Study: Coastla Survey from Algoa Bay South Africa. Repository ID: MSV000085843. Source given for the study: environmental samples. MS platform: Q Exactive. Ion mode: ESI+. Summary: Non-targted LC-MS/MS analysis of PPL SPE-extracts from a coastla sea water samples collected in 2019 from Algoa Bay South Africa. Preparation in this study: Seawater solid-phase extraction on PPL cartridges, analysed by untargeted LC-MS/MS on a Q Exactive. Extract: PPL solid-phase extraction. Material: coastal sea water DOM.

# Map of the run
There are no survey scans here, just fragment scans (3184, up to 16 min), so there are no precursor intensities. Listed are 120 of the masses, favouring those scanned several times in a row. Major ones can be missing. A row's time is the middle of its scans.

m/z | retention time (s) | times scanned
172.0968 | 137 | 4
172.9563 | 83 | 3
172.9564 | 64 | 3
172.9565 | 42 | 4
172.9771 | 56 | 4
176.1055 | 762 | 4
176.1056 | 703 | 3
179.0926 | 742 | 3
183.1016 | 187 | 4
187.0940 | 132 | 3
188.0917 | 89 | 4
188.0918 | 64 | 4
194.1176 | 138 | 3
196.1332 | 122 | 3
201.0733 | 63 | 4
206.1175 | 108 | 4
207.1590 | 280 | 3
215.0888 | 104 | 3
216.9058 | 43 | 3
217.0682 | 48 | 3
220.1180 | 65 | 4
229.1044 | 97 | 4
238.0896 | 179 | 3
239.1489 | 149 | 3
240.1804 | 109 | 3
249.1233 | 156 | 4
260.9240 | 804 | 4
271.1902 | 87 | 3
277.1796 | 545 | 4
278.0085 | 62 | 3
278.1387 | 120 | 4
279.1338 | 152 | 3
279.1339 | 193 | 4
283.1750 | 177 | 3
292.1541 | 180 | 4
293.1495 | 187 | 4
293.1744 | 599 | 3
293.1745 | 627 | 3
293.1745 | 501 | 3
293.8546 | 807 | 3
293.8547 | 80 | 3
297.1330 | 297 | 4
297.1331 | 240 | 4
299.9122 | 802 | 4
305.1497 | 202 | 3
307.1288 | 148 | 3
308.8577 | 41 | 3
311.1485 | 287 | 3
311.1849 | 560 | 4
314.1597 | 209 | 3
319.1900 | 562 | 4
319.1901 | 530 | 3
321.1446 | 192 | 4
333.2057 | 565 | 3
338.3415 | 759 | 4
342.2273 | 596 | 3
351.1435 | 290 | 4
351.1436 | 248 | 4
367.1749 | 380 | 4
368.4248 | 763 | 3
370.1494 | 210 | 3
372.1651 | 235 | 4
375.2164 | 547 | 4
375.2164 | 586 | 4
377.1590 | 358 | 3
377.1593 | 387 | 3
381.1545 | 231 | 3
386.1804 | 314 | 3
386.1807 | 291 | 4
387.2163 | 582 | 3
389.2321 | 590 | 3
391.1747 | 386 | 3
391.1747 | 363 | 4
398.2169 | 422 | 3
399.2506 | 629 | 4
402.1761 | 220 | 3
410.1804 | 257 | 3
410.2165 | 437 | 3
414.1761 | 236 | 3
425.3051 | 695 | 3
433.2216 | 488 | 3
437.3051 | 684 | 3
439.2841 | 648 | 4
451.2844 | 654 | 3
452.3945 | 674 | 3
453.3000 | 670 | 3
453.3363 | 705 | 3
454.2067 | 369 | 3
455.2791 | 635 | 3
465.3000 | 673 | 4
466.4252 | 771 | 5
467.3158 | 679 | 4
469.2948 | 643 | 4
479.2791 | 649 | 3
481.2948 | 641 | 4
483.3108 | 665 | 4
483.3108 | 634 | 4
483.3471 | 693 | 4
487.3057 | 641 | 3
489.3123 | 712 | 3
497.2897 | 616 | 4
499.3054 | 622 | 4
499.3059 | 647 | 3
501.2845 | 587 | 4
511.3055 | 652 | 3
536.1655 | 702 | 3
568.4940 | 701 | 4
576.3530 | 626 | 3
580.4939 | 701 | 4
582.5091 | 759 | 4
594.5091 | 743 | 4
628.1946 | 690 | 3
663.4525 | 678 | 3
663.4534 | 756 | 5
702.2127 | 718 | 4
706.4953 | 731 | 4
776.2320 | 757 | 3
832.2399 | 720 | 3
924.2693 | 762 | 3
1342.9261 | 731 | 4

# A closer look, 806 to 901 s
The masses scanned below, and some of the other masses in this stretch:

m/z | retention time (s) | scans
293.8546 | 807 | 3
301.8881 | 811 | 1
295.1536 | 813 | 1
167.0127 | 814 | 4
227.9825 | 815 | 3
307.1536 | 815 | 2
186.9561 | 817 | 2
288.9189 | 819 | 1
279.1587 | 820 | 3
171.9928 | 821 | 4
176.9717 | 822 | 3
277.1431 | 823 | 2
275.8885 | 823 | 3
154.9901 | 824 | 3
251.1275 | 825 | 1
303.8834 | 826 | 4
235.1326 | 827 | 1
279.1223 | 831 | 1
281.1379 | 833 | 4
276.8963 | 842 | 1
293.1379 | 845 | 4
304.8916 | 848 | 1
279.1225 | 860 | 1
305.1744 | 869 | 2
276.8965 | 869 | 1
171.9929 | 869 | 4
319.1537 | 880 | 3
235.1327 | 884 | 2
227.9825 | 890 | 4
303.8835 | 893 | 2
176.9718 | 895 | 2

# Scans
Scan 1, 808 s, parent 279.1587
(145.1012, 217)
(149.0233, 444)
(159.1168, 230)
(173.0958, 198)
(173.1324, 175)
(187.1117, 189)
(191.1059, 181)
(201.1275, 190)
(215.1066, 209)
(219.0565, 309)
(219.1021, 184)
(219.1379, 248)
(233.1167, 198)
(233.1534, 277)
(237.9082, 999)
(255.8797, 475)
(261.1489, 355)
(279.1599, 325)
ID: Composition C16H23O4+; not identified further.
Peaks: 149.0233 C8H5O3+ | 173.1324 C13H17+ | 201.1275 C14H17O+ (C2H6O3 lost) | 215.1066 C14H15O2+ | 219.1021 C13H15O3+ (C3H8O lost) | 219.1379 C14H19O2+ (C2H4O2 lost) | 233.1167 C14H17O3+ (C2H6O lost) | 233.1534 C15H21O2+ (CH2O2 lost) | 261.1489 C16H21O3+ (H2O lost) | 279.1599 C16H23O4+ (precursor)

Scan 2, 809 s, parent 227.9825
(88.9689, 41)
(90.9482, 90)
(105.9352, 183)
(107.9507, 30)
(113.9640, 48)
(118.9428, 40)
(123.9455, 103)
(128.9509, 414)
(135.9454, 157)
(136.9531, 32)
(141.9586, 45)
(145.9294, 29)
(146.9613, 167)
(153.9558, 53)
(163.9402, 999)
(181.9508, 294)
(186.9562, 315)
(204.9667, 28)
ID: Likely inorganic or metal-containing ion.

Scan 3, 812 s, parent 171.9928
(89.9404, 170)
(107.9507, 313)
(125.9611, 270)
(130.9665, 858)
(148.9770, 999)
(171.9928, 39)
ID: Likely inorganic or metal-containing ion.

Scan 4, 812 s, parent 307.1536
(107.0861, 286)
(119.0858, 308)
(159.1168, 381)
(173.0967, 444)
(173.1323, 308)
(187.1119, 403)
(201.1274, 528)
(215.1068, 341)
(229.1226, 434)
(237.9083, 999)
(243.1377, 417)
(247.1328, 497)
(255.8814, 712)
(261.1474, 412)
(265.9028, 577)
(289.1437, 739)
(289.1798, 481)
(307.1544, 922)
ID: Composition C17H23O5+; not identified further.
Ranked candidates for C17H22O5 [M+H]+: 0.23 Tenulin, CC1CC2OC(=O)C3(C)C2C(OC3(C)O)C2(C)C(=O)C=CC12 | 0.04 Confertiflorin, C=C1C(=O)OC2C1C(OC(C)=O)CC(C)C1CCC(=O)C12C | 0.04 Naematolon, C=C1C(=O)C(OC(C)=O)C=C(C)C(=O)C(O)C2C1CC2(C)C | 0.69 not listed
Peaks: 107.0861 C8H11+ | 119.0858 C9H11+ | 173.1323 C13H17+ | 201.1274 C14H17O+ | 215.1068 C14H15O2+ (C3H8O3 lost) | 229.1226 C15H17O2+ (C2H6O3 lost) | 243.1377 C16H19O2+ (CH2O2 + H2O lost) | 247.1328 C15H19O3+ (C2H4O2 lost) | 289.1437 C17H21O4+ (H2O lost) | 307.1544 C17H23O5+ (precursor)

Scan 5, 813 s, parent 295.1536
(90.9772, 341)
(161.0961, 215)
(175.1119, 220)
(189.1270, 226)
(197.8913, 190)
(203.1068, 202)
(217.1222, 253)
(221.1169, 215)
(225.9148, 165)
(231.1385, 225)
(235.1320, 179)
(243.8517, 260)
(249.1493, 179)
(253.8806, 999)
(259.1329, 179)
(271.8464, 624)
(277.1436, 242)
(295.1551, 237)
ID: Ion C16H23O5+, likely [M+H]+ of C16H22O5; structure open.
Peaks: 189.1270 C13H17O+ | 203.1068 C13H15O2+ (C3H8O3 lost) | 217.1222 C14H17O2+ (C2H6O3 lost) | 221.1169 C13H17O3+ (C3H6O2 lost) | 231.1385 C15H19O2+ (CH2O2 + H2O lost) | 249.1493 C15H21O3+ (CH2O2 lost) | 259.1329 C16H19O3+ (2 H2O lost) | 277.1436 C16H21O4+ (H2O lost) | 295.1551 C16H23O5+ (precursor)

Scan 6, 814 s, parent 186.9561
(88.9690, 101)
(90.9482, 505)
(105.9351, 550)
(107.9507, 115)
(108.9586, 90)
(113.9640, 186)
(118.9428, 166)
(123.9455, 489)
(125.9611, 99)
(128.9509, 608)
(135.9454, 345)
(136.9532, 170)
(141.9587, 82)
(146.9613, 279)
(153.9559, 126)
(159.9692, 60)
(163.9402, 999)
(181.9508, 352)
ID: Likely inorganic or metal-containing ion.

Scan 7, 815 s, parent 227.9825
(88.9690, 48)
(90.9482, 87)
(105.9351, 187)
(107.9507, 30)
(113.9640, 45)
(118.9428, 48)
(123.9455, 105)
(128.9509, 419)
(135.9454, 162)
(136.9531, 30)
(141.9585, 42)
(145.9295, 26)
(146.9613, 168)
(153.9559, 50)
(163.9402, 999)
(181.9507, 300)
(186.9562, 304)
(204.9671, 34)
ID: Likely inorganic or metal-containing ion.

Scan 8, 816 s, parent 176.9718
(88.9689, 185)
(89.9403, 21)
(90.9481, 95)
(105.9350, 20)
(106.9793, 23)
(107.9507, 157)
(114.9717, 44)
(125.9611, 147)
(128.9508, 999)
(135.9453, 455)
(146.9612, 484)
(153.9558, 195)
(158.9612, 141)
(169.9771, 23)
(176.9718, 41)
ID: Likely inorganic or metal-containing ion.

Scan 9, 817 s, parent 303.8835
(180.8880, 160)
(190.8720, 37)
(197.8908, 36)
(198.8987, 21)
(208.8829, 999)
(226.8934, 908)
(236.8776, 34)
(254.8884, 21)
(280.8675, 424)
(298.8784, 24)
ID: Likely inorganic or metal-containing ion.

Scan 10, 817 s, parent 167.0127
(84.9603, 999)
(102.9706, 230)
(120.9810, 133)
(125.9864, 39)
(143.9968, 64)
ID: Likely inorganic or metal-containing ion.

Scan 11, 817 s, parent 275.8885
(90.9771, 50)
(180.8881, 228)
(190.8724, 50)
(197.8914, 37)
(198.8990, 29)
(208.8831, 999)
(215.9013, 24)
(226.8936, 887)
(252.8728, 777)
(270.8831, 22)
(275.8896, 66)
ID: Likely inorganic or metal-containing ion.

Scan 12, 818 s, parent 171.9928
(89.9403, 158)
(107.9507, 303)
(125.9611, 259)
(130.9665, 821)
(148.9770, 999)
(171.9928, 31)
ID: Likely inorganic or metal-containing ion.

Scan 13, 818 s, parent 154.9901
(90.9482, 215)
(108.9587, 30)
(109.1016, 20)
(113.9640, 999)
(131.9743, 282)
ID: Reads as iron adduct ion (FeC4H7N2O+).

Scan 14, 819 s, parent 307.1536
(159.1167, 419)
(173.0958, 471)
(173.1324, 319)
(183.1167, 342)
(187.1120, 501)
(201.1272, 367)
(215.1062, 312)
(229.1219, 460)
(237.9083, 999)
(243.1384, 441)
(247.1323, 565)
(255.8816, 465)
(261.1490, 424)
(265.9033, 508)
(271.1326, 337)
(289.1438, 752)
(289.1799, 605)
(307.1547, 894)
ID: Ion C17H23O5+, likely [M+H]+ of C17H22O5; structure open.
Ranked candidates for C17H22O5 [M+H]+: 0.39 Tenulin, CC1CC2OC(=O)C3(C)C2C(OC3(C)O)C2(C)C(=O)C=CC12 | 0.61 not listed
Peaks: 173.1324 C13H17+ | 183.1167 C14H15+ | 201.1272 C14H17O+ | 215.1062 C14H15O2+ (C3H8O3 lost) | 229.1219 C15H17O2+ (C2H6O3 lost) | 243.1384 C16H19O2+ (CH2O2 + H2O lost) | 247.1323 C15H19O3+ (C2H4O2 lost) | 261.1490 C16H21O3+ (CH2O2 lost) | 271.1326 C17H19O3+ (2 H2O lost) | 289.1438 C17H21O4+ (H2O lost) | 307.1547 C17H23O5+ (precursor)

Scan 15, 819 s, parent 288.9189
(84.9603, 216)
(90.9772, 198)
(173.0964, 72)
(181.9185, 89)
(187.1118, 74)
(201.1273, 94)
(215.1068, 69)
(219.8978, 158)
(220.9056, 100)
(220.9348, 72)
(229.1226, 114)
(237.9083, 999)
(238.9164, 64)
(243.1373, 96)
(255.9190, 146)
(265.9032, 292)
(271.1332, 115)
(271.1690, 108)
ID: Likely inorganic or metal-containing ion. This scan alone may not settle the call.

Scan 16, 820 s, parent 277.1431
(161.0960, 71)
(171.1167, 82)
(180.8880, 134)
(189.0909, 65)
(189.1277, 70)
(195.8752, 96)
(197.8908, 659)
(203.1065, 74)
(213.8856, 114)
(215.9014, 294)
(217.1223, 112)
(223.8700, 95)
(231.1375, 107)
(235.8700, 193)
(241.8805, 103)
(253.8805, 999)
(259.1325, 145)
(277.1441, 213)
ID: Composition C16H21O4+; not identified further. This scan alone may not settle the call. Much of the strong signal is not assigned to this ion.

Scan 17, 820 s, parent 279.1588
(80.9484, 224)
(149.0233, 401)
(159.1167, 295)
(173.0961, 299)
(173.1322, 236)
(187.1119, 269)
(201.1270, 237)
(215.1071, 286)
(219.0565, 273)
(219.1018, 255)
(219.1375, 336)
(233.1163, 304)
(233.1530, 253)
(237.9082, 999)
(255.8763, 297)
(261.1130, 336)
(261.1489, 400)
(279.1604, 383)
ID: Ion C16H23O4+, likely [M+H]+ of C16H22O4; structure open.
Peaks: 149.0233 C8H5O3+ | 173.1322 C13H17+ | 201.1270 C14H17O+ (C2H6O3 lost) | 215.1071 C14H15O2+ | 219.1018 C13H15O3+ (C3H8O lost) | 219.1375 C14H19O2+ (C2H4O2 lost) | 233.1530 C15H21O2+ (CH2O2 lost) | 261.1489 C16H21O3+ (H2O lost) | 279.1604 C16H23O4+ (precursor)

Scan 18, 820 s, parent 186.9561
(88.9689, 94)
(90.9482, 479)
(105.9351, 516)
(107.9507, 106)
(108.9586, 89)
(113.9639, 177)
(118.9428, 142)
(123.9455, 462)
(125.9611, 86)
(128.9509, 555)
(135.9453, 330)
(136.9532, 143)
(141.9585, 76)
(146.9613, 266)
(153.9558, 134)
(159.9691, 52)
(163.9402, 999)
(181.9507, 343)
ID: Likely inorganic or metal-containing ion.

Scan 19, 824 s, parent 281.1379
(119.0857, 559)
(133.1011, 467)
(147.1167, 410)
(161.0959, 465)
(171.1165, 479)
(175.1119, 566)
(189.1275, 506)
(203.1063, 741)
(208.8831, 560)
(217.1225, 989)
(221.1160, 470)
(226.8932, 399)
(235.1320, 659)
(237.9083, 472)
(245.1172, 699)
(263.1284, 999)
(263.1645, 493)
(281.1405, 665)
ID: Mass differences fit H2O to 263.1284, 2 H2O to 245.1172, CH2O2 to 235.1320, CH2O2 + H2O to 217.1225. Fragments with one fitting formula: 147.1167 C11H15+, 119.0857 C9H11+.

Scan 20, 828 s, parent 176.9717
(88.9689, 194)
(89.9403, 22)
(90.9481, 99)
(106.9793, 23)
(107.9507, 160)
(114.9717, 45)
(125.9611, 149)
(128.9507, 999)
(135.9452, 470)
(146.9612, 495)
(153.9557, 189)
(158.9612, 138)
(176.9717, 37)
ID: Likely inorganic or metal-containing ion.

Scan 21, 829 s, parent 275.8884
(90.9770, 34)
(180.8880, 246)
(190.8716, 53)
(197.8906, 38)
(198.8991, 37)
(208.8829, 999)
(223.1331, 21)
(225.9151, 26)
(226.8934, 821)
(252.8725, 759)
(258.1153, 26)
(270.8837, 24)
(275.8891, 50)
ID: Likely inorganic or metal-containing ion.

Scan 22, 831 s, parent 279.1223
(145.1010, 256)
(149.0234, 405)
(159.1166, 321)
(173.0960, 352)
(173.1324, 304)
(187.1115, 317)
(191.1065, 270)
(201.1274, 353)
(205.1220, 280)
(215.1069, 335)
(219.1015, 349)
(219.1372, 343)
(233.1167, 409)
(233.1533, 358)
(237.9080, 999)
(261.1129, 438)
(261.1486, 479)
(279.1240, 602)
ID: Composition C15H19O5+; not identified further.
Peaks: 149.0234 C8H5O3+ | 173.1324 C13H17+ | 191.1065 C12H15O2+ (C3H4O3 lost) | 201.1274 C14H17O+ (CH2O4 lost) | 205.1220 C13H17O2+ (C2H2O3 lost) | 215.1069 C14H15O2+ (CH2O2 + H2O lost) | 219.1015 C13H15O3+ (C2H4O2 lost) | 233.1167 C14H17O3+ (CH2O2 lost) | 261.1129 C15H17O4+ (H2O lost) | 279.1240 C15H19O5+ (precursor)

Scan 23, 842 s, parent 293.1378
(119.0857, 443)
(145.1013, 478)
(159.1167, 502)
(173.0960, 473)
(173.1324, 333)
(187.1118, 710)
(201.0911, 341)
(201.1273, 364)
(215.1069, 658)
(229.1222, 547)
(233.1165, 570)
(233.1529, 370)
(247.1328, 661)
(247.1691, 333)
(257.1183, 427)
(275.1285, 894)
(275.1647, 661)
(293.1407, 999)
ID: Mass differences fit H2O to 275.1285, CH2O2 to 247.1328, C2H4O2 to 233.1165, CH2O2 + H2O to 229.1222. Fragments with one fitting formula: 173.1324 C13H17+, 119.0857 C9H11+.

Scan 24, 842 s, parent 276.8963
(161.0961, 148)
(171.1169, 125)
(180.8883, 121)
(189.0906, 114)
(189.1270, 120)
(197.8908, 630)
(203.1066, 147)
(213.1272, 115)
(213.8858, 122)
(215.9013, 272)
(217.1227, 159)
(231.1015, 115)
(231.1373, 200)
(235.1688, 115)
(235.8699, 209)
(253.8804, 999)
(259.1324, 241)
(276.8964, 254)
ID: No confident match or formula.

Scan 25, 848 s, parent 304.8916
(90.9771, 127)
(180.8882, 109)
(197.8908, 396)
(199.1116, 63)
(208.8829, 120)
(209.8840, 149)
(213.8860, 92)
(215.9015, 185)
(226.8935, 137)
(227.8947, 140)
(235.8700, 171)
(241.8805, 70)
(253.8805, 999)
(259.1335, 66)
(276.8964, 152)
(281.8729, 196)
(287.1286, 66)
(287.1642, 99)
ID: Likely inorganic or metal-containing ion.

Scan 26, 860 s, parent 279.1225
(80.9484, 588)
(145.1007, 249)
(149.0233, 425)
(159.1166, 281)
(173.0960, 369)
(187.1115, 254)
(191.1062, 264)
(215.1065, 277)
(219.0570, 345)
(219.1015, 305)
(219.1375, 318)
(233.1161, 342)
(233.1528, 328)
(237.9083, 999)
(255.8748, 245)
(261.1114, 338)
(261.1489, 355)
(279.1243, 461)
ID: Composition C15H19O5+; not identified further.
Peaks: 149.0233 C8H5O3+ | 191.1062 C12H15O2+ (C3H4O3 lost) | 215.1065 C14H15O2+ (CH2O2 + H2O lost) | 219.1015 C13H15O3+ (C2H4O2 lost) | 279.1243 C15H19O5+ (precursor)

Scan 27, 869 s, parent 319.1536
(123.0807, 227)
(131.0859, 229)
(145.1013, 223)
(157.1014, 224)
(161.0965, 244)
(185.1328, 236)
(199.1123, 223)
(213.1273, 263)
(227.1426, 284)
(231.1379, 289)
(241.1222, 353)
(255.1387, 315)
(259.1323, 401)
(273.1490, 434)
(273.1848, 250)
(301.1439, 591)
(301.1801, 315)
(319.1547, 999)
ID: Ion C18H23O5+, likely [M+H]+ of C18H22O5; structure open.
Peaks: 131.0859 C10H11+ | 185.1328 C14H17+ | 199.1123 C14H15O+ | 213.1273 C15H17O+ | 227.1426 C16H19O+ (C2H4O4 lost) | 231.1379 C15H19O2+ (C3H4O3 lost) | 241.1222 C16H17O2+ (C2H6O3 lost) | 255.1387 C17H19O2+ (CH2O2 + H2O lost) | 259.1323 C16H19O3+ (C2H4O2 lost) | 273.1490 C17H21O3+ (CH2O2 lost) | 301.1439 C18H21O4+ (H2O lost) | 319.1547 C18H23O5+ (precursor)

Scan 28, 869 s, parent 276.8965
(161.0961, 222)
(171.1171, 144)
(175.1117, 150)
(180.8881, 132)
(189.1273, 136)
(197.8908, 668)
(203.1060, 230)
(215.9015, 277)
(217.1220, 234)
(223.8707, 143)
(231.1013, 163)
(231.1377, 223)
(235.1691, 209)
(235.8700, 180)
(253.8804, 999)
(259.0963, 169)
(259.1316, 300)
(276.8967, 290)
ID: Not annotated.

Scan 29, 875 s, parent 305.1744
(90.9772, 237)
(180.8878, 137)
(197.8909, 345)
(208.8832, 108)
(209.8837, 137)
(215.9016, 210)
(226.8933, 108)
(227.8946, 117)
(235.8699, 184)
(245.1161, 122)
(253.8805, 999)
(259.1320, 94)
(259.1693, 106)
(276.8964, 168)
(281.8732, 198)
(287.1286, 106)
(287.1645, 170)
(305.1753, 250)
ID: Composition C18H25O4+; not identified further. This scan alone may not settle the call. Much of the strong signal is not assigned to this ion.

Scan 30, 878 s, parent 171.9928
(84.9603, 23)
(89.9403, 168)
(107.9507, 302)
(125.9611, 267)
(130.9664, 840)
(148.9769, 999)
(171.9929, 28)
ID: Likely inorganic or metal-containing ion.

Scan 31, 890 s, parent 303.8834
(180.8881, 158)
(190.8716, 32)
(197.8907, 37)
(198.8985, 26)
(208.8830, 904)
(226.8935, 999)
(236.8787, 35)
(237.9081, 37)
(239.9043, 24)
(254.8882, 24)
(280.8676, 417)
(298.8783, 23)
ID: Likely inorganic or metal-containing ion.

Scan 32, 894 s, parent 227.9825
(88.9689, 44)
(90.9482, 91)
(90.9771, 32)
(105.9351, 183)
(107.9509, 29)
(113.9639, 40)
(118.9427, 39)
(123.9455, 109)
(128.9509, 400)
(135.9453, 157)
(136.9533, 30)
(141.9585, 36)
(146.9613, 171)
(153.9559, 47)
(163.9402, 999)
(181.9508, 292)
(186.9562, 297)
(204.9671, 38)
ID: Likely inorganic or metal-containing ion.

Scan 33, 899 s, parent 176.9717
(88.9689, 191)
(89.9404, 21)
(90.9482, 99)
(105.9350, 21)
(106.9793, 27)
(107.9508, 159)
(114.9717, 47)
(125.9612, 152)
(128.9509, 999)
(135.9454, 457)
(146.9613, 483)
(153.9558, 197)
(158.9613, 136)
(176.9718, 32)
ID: Likely inorganic or metal-containing ion.

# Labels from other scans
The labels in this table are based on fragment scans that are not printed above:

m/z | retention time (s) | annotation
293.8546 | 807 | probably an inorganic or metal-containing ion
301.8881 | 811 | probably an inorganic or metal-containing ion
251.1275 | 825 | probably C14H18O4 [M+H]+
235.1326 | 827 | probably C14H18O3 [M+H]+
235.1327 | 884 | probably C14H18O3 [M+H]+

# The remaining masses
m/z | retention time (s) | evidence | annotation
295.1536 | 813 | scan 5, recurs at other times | probably C16H22O5 [M+H]+ (perhaps background, or a peak's tail)
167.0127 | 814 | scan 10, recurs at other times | probably an inorganic or metal-containing ion (perhaps background, or a peak's tail)
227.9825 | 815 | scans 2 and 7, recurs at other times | probably an inorganic or metal-containing ion (perhaps background, or a peak's tail)
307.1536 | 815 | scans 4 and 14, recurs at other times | probably C17H22O5 [M+H]+ (perhaps background, or a peak's tail)
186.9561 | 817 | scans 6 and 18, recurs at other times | probably an inorganic or metal-containing ion (perhaps background, or a peak's tail)
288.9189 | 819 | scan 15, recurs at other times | probably an inorganic or metal-containing ion (perhaps background, or a peak's tail)
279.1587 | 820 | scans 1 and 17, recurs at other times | probably C16H22O4 [M+H]+ (perhaps background, or a peak's tail)
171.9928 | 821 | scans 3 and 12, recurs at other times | probably an inorganic or metal-containing ion (perhaps background, or a peak's tail)
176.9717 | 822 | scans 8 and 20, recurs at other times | probably an inorganic or metal-containing ion (perhaps background, or a peak's tail)
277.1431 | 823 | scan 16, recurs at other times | probably C16H21O4+ (the spectrum may be mixed) (perhaps background, or a peak's tail)
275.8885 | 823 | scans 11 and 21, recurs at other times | probably an inorganic or metal-containing ion (perhaps background, or a peak's tail)
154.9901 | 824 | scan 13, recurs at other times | probably an iron adduct ion (perhaps background, or a peak's tail)
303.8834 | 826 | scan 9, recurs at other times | probably an inorganic or metal-containing ion (perhaps background, or a peak's tail)
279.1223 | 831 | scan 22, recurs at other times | C15H19O5+ (perhaps background, or a peak's tail)
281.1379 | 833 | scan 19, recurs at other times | unknown (perhaps background, or a peak's tail)
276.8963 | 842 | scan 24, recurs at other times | unknown (perhaps background, or a peak's tail)
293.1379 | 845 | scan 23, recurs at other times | unknown (perhaps background, or a peak's tail)
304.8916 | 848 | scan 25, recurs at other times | probably an inorganic or metal-containing ion (perhaps background, or a peak's tail)
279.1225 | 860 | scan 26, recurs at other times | C15H19O5+ (perhaps background, or a peak's tail)
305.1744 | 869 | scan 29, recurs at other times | probably C18H25O4+ (the spectrum may be mixed) (perhaps background, or a peak's tail)
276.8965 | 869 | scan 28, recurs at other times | unknown (perhaps background, or a peak's tail)
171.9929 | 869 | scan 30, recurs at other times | probably an inorganic or metal-containing ion (perhaps background, or a peak's tail)
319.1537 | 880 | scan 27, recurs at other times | probably C18H22O5 [M+H]+ (perhaps background, or a peak's tail)
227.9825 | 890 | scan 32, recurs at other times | probably an inorganic or metal-containing ion (perhaps background, or a peak's tail)
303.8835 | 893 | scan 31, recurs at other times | probably an inorganic or metal-containing ion (perhaps background, or a peak's tail)
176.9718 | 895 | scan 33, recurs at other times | probably an inorganic or metal-containing ion (perhaps background, or a peak's tail)